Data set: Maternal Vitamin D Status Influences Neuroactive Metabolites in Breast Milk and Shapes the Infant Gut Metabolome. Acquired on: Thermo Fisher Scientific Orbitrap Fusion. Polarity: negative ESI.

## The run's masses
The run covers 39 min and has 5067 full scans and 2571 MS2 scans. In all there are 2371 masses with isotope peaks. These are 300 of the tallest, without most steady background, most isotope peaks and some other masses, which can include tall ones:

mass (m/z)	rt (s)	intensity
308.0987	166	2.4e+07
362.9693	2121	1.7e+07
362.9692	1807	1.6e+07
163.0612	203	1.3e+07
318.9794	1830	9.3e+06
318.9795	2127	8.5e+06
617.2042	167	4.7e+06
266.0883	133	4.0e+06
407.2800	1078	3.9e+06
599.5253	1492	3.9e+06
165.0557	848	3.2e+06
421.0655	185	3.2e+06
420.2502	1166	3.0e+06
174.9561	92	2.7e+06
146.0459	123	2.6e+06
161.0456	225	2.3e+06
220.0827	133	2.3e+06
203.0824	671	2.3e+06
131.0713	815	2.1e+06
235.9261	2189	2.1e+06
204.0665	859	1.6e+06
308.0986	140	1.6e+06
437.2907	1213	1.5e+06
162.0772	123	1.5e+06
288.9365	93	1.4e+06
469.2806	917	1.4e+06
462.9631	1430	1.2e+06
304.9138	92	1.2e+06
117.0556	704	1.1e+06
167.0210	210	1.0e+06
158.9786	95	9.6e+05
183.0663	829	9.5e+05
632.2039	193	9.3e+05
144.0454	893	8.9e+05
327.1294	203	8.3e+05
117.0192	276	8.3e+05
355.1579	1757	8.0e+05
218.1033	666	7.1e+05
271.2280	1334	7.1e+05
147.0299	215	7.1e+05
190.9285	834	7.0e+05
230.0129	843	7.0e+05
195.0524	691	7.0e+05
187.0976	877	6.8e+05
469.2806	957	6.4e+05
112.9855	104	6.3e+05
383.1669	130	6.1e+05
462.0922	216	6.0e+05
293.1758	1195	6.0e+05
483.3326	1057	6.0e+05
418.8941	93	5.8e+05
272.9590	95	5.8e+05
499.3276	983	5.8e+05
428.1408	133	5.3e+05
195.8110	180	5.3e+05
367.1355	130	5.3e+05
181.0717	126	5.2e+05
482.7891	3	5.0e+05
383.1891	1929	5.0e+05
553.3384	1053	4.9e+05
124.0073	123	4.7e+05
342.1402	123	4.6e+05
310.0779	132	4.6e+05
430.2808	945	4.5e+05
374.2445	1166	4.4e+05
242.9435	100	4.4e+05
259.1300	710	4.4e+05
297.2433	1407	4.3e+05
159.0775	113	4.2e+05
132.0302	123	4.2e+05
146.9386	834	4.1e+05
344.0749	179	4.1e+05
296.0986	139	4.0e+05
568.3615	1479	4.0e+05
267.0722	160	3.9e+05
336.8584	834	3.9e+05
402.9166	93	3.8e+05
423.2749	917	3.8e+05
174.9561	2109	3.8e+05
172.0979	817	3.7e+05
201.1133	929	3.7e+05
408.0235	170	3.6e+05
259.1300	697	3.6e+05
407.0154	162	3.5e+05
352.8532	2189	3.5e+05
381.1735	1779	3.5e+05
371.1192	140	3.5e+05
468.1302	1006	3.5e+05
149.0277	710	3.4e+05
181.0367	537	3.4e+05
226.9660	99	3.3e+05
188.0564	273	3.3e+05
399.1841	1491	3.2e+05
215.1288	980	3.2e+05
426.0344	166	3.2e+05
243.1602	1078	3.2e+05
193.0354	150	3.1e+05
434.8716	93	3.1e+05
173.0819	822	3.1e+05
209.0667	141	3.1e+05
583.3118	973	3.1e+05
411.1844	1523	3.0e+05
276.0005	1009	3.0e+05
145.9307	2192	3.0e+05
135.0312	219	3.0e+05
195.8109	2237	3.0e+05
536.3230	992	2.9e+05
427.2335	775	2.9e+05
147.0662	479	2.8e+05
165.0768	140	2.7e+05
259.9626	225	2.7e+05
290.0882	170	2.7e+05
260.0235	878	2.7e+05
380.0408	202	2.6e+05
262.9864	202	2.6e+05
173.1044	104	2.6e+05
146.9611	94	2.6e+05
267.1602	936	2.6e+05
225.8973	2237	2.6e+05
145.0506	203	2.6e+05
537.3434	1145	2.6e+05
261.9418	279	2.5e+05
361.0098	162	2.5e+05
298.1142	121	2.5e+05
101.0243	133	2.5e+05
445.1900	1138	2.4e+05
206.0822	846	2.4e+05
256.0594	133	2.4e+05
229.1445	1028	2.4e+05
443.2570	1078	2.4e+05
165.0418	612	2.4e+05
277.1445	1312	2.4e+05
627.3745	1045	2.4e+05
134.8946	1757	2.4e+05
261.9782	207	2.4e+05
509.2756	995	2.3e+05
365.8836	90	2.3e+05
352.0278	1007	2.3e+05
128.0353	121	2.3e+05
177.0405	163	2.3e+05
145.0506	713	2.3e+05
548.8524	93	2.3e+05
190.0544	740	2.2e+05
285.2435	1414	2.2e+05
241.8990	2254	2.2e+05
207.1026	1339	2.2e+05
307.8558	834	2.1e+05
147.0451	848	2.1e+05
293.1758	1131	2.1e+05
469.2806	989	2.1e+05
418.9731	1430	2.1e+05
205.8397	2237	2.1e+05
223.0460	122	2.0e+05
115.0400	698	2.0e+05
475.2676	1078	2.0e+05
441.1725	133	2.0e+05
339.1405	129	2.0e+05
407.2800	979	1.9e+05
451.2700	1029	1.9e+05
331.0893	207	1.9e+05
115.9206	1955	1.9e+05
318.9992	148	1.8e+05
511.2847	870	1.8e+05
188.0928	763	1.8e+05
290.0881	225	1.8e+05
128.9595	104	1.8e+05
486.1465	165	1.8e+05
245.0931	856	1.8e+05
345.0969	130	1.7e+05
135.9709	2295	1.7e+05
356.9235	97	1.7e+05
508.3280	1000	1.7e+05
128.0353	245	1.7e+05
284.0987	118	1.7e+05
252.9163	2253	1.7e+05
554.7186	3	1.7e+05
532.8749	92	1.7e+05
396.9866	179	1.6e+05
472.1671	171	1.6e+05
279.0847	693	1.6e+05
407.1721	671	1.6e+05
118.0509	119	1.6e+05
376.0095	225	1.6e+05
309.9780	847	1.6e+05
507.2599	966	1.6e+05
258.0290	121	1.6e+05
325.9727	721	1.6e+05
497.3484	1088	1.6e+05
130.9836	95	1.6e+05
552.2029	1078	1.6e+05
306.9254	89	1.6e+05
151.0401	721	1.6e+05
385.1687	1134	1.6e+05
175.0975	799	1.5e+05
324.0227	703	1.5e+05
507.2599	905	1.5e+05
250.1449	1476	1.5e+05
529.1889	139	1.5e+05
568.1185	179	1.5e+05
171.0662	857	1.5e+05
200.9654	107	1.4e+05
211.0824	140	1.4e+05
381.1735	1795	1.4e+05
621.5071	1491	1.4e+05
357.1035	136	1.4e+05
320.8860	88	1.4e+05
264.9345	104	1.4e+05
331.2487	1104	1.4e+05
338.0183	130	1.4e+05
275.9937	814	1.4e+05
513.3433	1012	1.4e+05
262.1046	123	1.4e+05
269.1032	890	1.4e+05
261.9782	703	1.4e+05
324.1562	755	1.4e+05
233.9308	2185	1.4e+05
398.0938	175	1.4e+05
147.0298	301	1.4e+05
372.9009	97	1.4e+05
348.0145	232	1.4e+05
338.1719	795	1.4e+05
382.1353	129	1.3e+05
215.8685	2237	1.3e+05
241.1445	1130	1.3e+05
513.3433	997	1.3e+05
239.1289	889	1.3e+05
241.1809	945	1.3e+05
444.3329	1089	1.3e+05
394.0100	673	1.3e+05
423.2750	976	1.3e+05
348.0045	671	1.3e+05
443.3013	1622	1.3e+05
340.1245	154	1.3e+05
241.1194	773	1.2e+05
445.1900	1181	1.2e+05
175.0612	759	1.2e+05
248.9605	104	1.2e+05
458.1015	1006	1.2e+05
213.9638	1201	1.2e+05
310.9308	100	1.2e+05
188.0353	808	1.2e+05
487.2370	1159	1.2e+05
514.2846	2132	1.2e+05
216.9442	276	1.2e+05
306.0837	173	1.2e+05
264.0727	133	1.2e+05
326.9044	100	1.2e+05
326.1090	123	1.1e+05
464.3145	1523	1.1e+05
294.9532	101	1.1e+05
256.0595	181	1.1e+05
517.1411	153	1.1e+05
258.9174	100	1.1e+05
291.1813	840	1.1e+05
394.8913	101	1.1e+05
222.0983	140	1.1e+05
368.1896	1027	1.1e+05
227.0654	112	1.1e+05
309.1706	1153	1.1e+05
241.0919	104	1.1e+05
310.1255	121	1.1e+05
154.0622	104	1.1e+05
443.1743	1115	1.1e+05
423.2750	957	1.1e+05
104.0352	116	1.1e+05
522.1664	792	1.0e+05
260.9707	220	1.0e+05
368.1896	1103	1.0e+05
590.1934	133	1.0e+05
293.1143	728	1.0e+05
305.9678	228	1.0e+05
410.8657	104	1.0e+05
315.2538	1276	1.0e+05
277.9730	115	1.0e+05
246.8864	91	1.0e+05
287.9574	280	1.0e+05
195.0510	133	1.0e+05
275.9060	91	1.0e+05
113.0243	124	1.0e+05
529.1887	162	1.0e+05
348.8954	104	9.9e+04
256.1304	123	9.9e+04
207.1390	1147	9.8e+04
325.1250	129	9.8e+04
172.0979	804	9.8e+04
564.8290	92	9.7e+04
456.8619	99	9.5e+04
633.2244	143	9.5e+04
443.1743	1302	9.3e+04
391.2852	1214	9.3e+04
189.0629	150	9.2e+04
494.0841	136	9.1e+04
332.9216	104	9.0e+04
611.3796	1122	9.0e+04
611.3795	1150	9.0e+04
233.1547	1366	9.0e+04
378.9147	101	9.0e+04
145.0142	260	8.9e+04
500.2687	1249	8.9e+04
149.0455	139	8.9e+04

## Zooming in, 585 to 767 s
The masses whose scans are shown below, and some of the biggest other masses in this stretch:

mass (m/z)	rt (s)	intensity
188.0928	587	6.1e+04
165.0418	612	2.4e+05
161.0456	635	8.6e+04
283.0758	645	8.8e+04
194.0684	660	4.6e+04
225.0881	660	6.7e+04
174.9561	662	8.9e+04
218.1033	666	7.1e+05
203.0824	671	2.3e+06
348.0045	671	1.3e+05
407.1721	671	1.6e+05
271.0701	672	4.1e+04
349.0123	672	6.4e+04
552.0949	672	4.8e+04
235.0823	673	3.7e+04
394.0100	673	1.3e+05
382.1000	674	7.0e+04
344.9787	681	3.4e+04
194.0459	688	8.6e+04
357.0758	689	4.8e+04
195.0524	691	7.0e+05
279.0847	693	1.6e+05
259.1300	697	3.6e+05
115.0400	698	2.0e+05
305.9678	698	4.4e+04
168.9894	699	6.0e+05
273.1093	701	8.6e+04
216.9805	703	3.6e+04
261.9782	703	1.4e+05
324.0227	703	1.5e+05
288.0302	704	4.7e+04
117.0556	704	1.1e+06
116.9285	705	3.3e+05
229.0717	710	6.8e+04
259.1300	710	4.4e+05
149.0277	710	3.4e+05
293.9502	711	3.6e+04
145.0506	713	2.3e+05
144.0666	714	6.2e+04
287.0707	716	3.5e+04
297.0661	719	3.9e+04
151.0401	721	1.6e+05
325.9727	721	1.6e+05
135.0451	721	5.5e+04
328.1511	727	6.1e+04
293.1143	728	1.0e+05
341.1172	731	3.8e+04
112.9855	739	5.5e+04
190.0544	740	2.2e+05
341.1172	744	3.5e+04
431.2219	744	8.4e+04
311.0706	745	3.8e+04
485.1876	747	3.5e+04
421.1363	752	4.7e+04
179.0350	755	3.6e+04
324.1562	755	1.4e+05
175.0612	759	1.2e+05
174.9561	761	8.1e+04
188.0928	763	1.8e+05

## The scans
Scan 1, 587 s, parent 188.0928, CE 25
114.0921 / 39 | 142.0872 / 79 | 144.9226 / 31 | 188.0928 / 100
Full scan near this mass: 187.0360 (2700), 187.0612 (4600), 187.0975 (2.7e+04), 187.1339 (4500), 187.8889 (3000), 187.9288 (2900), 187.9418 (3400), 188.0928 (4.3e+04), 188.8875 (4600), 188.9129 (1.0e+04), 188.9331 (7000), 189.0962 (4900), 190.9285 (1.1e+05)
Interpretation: Ion formula C8H14NO4-; adduct and structure open.
Annotated peaks:
114.0921 C6H12NO- loss of C2H2O3
142.0872 C7H12NO2- loss of CH2O2
188.0928 C8H14NO4- precursor

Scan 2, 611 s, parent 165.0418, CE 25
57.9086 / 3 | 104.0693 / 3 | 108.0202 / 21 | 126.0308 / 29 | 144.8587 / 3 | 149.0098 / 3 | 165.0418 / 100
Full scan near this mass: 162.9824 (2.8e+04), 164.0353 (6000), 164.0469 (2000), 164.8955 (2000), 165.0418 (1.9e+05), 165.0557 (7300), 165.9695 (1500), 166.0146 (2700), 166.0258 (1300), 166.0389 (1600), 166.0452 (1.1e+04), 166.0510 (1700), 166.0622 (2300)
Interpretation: Tentatively 1-Methylxanthine, Cn1c(=O)[nH]c2nc[nH]c2c1=O or a related isomer (C6H6N4O2, [M-H]-).
Candidates for C6H6N4O2 [M-H]-, with the chance of each:
1-Methylxanthine, Cn1c(=O)[nH]c2nc[nH]c2c1=O 24%
none of these 76%
Annotated peaks:
108.0202 C4H2N3O- loss of C2H3NO
126.0308 C4H4N3O2- loss of C2HN
165.0418 C6H5N4O2- precursor

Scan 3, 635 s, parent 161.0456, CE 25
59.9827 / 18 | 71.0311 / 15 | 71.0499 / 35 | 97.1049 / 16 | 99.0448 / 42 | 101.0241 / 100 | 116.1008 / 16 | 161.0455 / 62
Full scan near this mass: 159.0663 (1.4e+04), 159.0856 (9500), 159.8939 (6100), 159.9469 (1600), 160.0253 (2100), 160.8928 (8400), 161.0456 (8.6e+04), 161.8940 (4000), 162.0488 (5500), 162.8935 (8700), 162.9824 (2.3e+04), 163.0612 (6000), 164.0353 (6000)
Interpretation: Ion formula C6H9O5-; adduct and structure open.
Annotated peaks:
71.0499 C4H7O- loss of C2H2O4
99.0448 C5H7O2- loss of CH2O3
101.0241 C4H5O3- loss of C2H4O2
161.0455 C6H9O5- precursor

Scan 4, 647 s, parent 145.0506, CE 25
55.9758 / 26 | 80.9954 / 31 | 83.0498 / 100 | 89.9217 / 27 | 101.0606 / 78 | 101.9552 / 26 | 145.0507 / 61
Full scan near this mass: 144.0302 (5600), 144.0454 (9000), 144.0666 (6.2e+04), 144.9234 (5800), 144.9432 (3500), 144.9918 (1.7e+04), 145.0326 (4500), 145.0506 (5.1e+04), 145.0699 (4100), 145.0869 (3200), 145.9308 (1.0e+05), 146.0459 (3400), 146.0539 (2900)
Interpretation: Ion formula C6H9O4-; adduct and structure open. Likely class: Fatty Acyls.
Annotated peaks:
83.0498 C5H7O- loss of CH2O3
101.0606 C5H9O2- loss of CO2
145.0507 C6H9O4- precursor

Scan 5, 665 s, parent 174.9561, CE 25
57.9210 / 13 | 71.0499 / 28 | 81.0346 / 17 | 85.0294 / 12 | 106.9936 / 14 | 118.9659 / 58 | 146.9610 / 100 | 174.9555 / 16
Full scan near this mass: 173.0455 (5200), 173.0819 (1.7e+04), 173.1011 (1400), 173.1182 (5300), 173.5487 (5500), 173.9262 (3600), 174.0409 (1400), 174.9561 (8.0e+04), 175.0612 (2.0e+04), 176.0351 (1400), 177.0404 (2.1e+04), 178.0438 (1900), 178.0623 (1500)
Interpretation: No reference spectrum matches. Formula: undetermined. Mass differences fit CO to 146.9610.

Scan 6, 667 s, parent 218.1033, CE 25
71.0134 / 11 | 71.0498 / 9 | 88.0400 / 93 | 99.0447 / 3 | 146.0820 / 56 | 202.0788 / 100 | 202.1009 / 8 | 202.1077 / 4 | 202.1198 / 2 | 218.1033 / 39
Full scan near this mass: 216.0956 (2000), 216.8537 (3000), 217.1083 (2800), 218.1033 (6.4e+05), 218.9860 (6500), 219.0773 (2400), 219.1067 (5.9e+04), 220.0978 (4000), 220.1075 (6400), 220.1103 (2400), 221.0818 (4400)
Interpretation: Tentatively pantothenic acid, CC(C)(CO)C(O)C(=O)NCCC(=O)O (C9H17NO5, [M-H]-). Likely class: Organooxygen compounds.
Candidates for C9H17NO5 [M-H]-, with the chance of each:
pantothenic acid, CC(C)(CO)C(O)C(=O)NCCC(=O)O 67%
CC(C)(CO)C(O)C(=O)OCCC(N)=O 5%
none of these 28%
Annotated peaks:
71.0134 C3H3O2-
71.0498 C4H7O-
88.0400 C3H6NO2-
146.0820 C6H12NO3- loss of C3H4O2
218.1033 C9H16NO5- precursor

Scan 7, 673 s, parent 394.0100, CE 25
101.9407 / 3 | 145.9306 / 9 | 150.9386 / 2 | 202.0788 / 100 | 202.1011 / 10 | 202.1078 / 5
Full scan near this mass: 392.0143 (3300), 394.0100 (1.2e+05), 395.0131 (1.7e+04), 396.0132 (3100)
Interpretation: Likely copper adduct ion: CuC15H16O7Na-.

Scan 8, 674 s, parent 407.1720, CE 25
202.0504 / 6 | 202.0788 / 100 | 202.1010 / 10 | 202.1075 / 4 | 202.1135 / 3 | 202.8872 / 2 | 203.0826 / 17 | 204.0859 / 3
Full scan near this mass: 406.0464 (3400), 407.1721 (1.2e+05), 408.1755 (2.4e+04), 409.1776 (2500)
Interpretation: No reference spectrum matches. Formula: undetermined.

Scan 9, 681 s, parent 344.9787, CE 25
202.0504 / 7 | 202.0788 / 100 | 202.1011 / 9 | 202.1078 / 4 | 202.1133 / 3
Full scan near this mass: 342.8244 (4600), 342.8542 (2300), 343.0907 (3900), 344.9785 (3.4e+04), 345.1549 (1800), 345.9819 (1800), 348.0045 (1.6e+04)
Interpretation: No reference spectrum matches. Candidate ion formulas, none certain: C16H11BrClN2-, score 0.20.

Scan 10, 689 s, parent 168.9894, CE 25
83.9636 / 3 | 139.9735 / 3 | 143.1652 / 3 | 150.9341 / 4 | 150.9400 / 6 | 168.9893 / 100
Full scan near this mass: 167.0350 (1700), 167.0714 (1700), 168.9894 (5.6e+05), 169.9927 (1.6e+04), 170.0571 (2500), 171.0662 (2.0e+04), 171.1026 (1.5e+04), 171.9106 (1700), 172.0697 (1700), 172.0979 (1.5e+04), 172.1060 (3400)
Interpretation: Reads as inorganic or metal-containing ion.

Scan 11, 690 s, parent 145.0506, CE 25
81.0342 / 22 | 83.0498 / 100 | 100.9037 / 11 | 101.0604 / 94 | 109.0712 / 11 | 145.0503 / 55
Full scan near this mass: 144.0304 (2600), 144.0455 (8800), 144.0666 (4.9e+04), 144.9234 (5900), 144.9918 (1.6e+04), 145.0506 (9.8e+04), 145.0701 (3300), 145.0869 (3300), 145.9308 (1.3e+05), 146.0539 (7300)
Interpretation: Ion formula C6H9O4-; adduct and structure open. Likely class: Fatty Acyls.
Annotated peaks:
81.0342 C5H5O- loss of CH2O2 + H2O
83.0498 C5H7O- loss of CH2O3
101.0604 C5H9O2- loss of CO2
145.0503 C6H9O4- precursor

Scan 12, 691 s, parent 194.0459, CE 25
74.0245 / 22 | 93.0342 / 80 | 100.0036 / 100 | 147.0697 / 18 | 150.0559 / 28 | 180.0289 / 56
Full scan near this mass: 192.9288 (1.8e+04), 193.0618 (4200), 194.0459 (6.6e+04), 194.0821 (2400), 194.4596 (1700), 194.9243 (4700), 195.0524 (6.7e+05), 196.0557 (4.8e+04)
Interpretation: Ion formula C9H8NO4-; adduct and structure open. Likely class: Carboxylic acids and derivatives.
Annotated peaks:
74.0245 C2H4NO2-
93.0342 C6H5O-
100.0036 C3H2NO3- loss of C6H6O
150.0559 C8H8NO2- loss of CO2
180.0289 C8H6NO4- loss of CH2

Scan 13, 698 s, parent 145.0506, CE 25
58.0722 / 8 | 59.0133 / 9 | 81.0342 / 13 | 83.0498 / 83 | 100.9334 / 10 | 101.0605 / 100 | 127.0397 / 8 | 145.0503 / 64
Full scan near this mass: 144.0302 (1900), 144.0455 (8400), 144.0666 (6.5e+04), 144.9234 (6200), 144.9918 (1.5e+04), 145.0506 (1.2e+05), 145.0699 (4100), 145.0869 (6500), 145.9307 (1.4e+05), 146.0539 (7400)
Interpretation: Ion formula C6H9O4-; adduct and structure open.
Annotated peaks:
59.0133 C2H3O2- loss of C4H6O2
81.0342 C5H5O- loss of CH2O2 + H2O
83.0498 C5H7O- loss of CH2O3
101.0605 C5H9O2- loss of CO2
127.0397 C6H7O3- loss of H2O
145.0503 C6H9O4- precursor

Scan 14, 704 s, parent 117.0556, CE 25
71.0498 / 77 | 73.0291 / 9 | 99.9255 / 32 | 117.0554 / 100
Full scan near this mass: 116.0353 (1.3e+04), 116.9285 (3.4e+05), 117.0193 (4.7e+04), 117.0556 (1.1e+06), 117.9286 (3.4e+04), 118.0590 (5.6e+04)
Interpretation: Ion formula C5H9O3-; adduct and structure open.
Annotated peaks:
71.0498 C4H7O- loss of CH2O2
73.0291 C3H5O2- loss of C2H4O
117.0554 C5H9O3- precursor

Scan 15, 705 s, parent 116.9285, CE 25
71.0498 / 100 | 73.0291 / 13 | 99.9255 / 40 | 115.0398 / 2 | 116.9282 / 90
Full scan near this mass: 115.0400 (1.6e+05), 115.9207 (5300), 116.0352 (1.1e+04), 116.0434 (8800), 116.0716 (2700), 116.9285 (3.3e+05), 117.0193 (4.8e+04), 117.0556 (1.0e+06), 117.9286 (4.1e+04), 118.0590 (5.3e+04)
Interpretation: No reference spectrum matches. Formula: undetermined. The spectrum may be mixed.

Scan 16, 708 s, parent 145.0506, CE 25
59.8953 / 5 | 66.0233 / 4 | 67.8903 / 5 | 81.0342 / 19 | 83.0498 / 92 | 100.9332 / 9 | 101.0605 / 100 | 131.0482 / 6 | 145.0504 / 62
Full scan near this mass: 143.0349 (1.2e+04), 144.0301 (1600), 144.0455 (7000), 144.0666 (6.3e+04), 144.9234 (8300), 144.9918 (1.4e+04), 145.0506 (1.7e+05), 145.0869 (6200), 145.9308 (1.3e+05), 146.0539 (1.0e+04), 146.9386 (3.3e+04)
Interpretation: Ion formula C6H9O4-; adduct and structure open. Likely class: Fatty Acyls.
Annotated peaks:
81.0342 C5H5O- loss of CH2O2 + H2O
83.0498 C5H7O- loss of CH2O3
101.0605 C5H9O2- loss of CO2
145.0504 C6H9O4- precursor

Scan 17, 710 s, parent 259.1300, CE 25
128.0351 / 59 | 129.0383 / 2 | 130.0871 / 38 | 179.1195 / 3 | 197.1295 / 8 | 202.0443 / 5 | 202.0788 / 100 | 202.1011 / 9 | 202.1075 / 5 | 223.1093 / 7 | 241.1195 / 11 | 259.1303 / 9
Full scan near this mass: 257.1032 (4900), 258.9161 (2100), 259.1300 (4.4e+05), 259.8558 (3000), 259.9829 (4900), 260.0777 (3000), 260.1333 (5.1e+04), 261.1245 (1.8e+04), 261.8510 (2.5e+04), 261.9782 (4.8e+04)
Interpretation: Ion formula C11H19N2O5-; adduct and structure open. Likely class: Carboxylic acids and derivatives.
Annotated peaks:
128.0351 C5H6NO3-
130.0871 C6H12NO2-
197.1295 C10H17N2O2- loss of CH2O3
241.1195 C11H17N2O4- loss of H2O
259.1303 C11H19N2O5- precursor

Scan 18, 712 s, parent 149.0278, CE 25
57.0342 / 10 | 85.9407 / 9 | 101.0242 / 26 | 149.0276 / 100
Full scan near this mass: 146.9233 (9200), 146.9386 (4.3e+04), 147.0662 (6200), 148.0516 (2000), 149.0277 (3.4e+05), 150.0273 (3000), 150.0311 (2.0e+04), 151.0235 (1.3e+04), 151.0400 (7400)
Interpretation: Tentatively 2-hydroxy-4-(methylthio)butanoate, CSCCC(O)C(=O)O or a related isomer (C5H10O3S, [M-H]-).
Candidates for C5H10O3S [M-H]-, with the chance of each:
2-hydroxy-4-(methylthio)butanoate, CSCCC(O)C(=O)O 43%
4-hydroxy-3-methylsulfanylbutanoic acid, CSC(CO)CC(=O)O 9%
2-hydroxy-3-methylsulfanylbutanoic acid, CSC(C)C(O)C(=O)O 5%
none of these 43%
Annotated peaks:
57.0342 C3H5O- loss of C2H4O2S
101.0242 C4H5O3- loss of CH4S
149.0276 C5H9O3S- precursor

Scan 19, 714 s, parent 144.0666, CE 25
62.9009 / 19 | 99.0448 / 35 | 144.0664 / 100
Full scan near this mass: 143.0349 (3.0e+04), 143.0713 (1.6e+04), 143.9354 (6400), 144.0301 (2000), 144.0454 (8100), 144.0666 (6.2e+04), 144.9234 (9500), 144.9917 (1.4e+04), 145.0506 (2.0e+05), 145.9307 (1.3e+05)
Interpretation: Likely formula C6H11NO3 ([M-H]-, ion C6H10NO3-). This scan alone may not settle the call.
Candidates for C6H11NO3 [M-H]-, with the chance of each:
5-oxo-leucine, CC(C=O)CC(N)C(=O)O 10%
none of these 90%
Annotated peaks:
99.0448 C5H7O2- loss of CH3NO
144.0664 C6H10NO3- precursor

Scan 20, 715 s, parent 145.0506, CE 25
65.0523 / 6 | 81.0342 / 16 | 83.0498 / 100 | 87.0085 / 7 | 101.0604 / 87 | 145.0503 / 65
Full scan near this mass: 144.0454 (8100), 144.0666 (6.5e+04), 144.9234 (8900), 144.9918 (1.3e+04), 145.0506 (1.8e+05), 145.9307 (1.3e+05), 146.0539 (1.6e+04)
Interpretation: Ion formula C6H9O4-; adduct and structure open. Likely class: Fatty Acyls.
Annotated peaks:
81.0342 C5H5O- loss of CH2O2 + H2O
83.0498 C5H7O- loss of CH2O3
87.0085 C3H3O3- loss of C3H6O
101.0604 C5H9O2- loss of CO2
145.0503 C6H9O4- precursor

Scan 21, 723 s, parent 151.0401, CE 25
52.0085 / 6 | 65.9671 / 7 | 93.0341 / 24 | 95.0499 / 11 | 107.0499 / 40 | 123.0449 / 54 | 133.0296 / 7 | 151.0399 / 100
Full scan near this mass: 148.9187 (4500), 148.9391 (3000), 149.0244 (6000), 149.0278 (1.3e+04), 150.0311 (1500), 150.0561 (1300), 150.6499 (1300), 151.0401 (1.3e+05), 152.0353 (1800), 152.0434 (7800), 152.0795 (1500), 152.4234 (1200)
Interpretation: Likely formula C8H8O3 ([M-H]-, ion C8H7O3-).
Candidates for C8H8O3 [M-H]-, with the chance of each:
O=C(c1ccccc1)C(O)O 13%
2,3-dihydro-1-benzofuran-2,3-diol, OC1Oc2ccccc2C1O 6%
3H-2-benzofuran-1,1-diol, OC1(O)OCc2ccccc21 5%
none of these 76%
Annotated peaks:
93.0341 C6H5O- loss of C2H2O2
95.0499 C6H7O- loss of C2O2
107.0499 C7H7O- loss of CO2
123.0449 C7H7O2- loss of CO
133.0296 C8H5O2- loss of H2O
151.0399 C8H7O3- precursor

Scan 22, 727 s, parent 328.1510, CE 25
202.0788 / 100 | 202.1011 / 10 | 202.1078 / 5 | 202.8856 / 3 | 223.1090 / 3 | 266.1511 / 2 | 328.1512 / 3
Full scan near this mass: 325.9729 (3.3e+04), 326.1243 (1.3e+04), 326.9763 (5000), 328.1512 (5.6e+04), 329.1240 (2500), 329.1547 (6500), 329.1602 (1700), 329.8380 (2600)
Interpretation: Best ion formula, uncertain: C14H22N3O6-. This spectrum alone may not be enough to confirm it. Some main peaks are unassigned, so the spectrum may be mixed.

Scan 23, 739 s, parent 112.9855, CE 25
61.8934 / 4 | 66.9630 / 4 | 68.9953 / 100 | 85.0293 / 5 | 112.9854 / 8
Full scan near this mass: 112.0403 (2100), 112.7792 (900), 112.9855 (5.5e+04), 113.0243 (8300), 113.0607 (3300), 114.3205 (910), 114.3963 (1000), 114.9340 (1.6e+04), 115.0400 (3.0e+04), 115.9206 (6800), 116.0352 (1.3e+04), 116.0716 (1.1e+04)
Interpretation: Likely formula C2HF3O2 ([M-H]-, ion C2F3O2-). Likely class: Carboxylic acids and derivatives.
Candidates for C2HF3O2 [M-H]-, with the chance of each:
Trifluoroacetic acid, O=C(O)C(F)(F)F 48%
2,2-difluoro-2-hydroxyacetyl fluoride, O=C(F)C(O)(F)F 10%
difluoromethyl carbonofluoridate, O=C(F)OC(F)F 5%
none of these 37%
Annotated peaks:
68.9953 CF3- loss of CO2
112.9854 C2F3O2- precursor

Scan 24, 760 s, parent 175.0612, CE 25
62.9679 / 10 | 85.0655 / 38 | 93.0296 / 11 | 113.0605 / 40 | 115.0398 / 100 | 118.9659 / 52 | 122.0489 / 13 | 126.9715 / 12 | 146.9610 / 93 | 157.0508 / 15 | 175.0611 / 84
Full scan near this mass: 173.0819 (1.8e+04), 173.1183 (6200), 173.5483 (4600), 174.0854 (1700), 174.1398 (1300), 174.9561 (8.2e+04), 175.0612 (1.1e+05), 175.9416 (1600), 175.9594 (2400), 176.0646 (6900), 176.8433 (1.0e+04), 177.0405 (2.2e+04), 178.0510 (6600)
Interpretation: Ion formula C7H11O5-; adduct and structure open.
Annotated peaks:
85.0655 C5H9O- loss of C2H2O4
113.0605 C6H9O2- loss of CH2O3
115.0398 C5H7O3- loss of C2H4O2
157.0508 C7H9O4- loss of H2O
175.0611 C7H11O5- precursor

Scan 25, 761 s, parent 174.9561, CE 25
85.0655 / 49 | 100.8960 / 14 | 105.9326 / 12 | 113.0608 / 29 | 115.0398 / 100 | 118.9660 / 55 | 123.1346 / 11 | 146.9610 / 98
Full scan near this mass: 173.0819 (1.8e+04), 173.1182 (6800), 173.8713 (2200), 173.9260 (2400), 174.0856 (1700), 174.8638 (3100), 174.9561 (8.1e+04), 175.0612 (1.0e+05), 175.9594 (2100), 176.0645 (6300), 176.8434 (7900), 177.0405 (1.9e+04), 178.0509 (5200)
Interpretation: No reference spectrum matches. Formula: undetermined. Mass differences fit CO to 146.9610. The spectrum may be mixed.

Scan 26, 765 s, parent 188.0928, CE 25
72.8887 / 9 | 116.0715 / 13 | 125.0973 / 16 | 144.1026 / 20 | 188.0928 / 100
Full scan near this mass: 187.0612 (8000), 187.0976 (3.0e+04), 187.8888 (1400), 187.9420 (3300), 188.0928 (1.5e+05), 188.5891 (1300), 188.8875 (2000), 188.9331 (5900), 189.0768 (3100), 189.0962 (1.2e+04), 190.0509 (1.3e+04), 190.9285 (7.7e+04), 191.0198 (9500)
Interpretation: Ion formula C8H14NO4-; adduct and structure open. Likely class: Carboxylic acids and derivatives.
Annotated peaks:
116.0715 C5H10NO2- loss of C3H4O2
144.1026 C7H14NO2- loss of CO2
188.0928 C8H14NO4- precursor

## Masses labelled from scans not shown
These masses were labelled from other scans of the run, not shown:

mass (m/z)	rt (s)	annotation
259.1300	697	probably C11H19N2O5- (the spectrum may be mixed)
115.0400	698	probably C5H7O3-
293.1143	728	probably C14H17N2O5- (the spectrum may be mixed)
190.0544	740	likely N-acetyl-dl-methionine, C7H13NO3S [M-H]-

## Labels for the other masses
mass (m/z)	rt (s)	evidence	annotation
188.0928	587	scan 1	C8H14NO4-
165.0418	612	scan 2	tentatively 1-Methylxanthine or an isomer, C6H6N4O2 [M-H]-
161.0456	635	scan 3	C6H9O5-
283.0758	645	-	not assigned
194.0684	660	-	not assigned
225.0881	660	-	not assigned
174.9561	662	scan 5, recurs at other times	not assigned (perhaps background, or a peak's tail)
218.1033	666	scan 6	tentatively pantothenic acid, C9H17NO5 [M-H]-
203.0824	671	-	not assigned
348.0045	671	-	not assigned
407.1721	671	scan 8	not assigned
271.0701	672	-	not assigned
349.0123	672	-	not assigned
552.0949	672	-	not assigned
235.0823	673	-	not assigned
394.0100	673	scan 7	probably a copper adduct ion
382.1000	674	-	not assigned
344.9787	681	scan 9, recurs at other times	not assigned (perhaps background, or a peak's tail)
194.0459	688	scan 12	C9H8NO4-
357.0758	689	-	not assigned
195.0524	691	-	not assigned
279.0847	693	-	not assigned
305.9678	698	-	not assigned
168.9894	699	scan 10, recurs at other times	probably an inorganic or metal-containing ion (perhaps background, or a peak's tail)
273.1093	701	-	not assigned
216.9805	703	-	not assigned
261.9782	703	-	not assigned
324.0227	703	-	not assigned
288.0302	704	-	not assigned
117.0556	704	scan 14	C5H9O3-
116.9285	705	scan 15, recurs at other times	not assigned (perhaps background, or a peak's tail)
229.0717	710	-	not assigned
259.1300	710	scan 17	C11H19N2O5-
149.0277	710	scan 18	tentatively 2-hydroxy-4-(methylthio)butanoate or an isomer, C5H10O3S [M-H]-
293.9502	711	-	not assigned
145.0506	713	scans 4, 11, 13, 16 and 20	C6H9O4-
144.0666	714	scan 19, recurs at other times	probably C6H11NO3 [M-H]- (perhaps background, or a peak's tail)
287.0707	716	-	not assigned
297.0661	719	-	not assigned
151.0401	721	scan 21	probably C8H8O3 [M-H]-
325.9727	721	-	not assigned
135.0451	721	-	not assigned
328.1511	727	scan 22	tentatively C14H22N3O6- (the spectrum may be mixed)
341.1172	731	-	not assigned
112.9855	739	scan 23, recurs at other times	probably C2HF3O2 [M-H]- (perhaps background, or a peak's tail)
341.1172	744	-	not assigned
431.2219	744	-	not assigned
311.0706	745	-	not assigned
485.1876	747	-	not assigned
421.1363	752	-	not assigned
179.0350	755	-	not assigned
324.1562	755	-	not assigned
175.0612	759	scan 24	C7H11O5-
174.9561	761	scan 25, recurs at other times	not assigned (perhaps background, or a peak's tail)
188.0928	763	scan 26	C8H14NO4-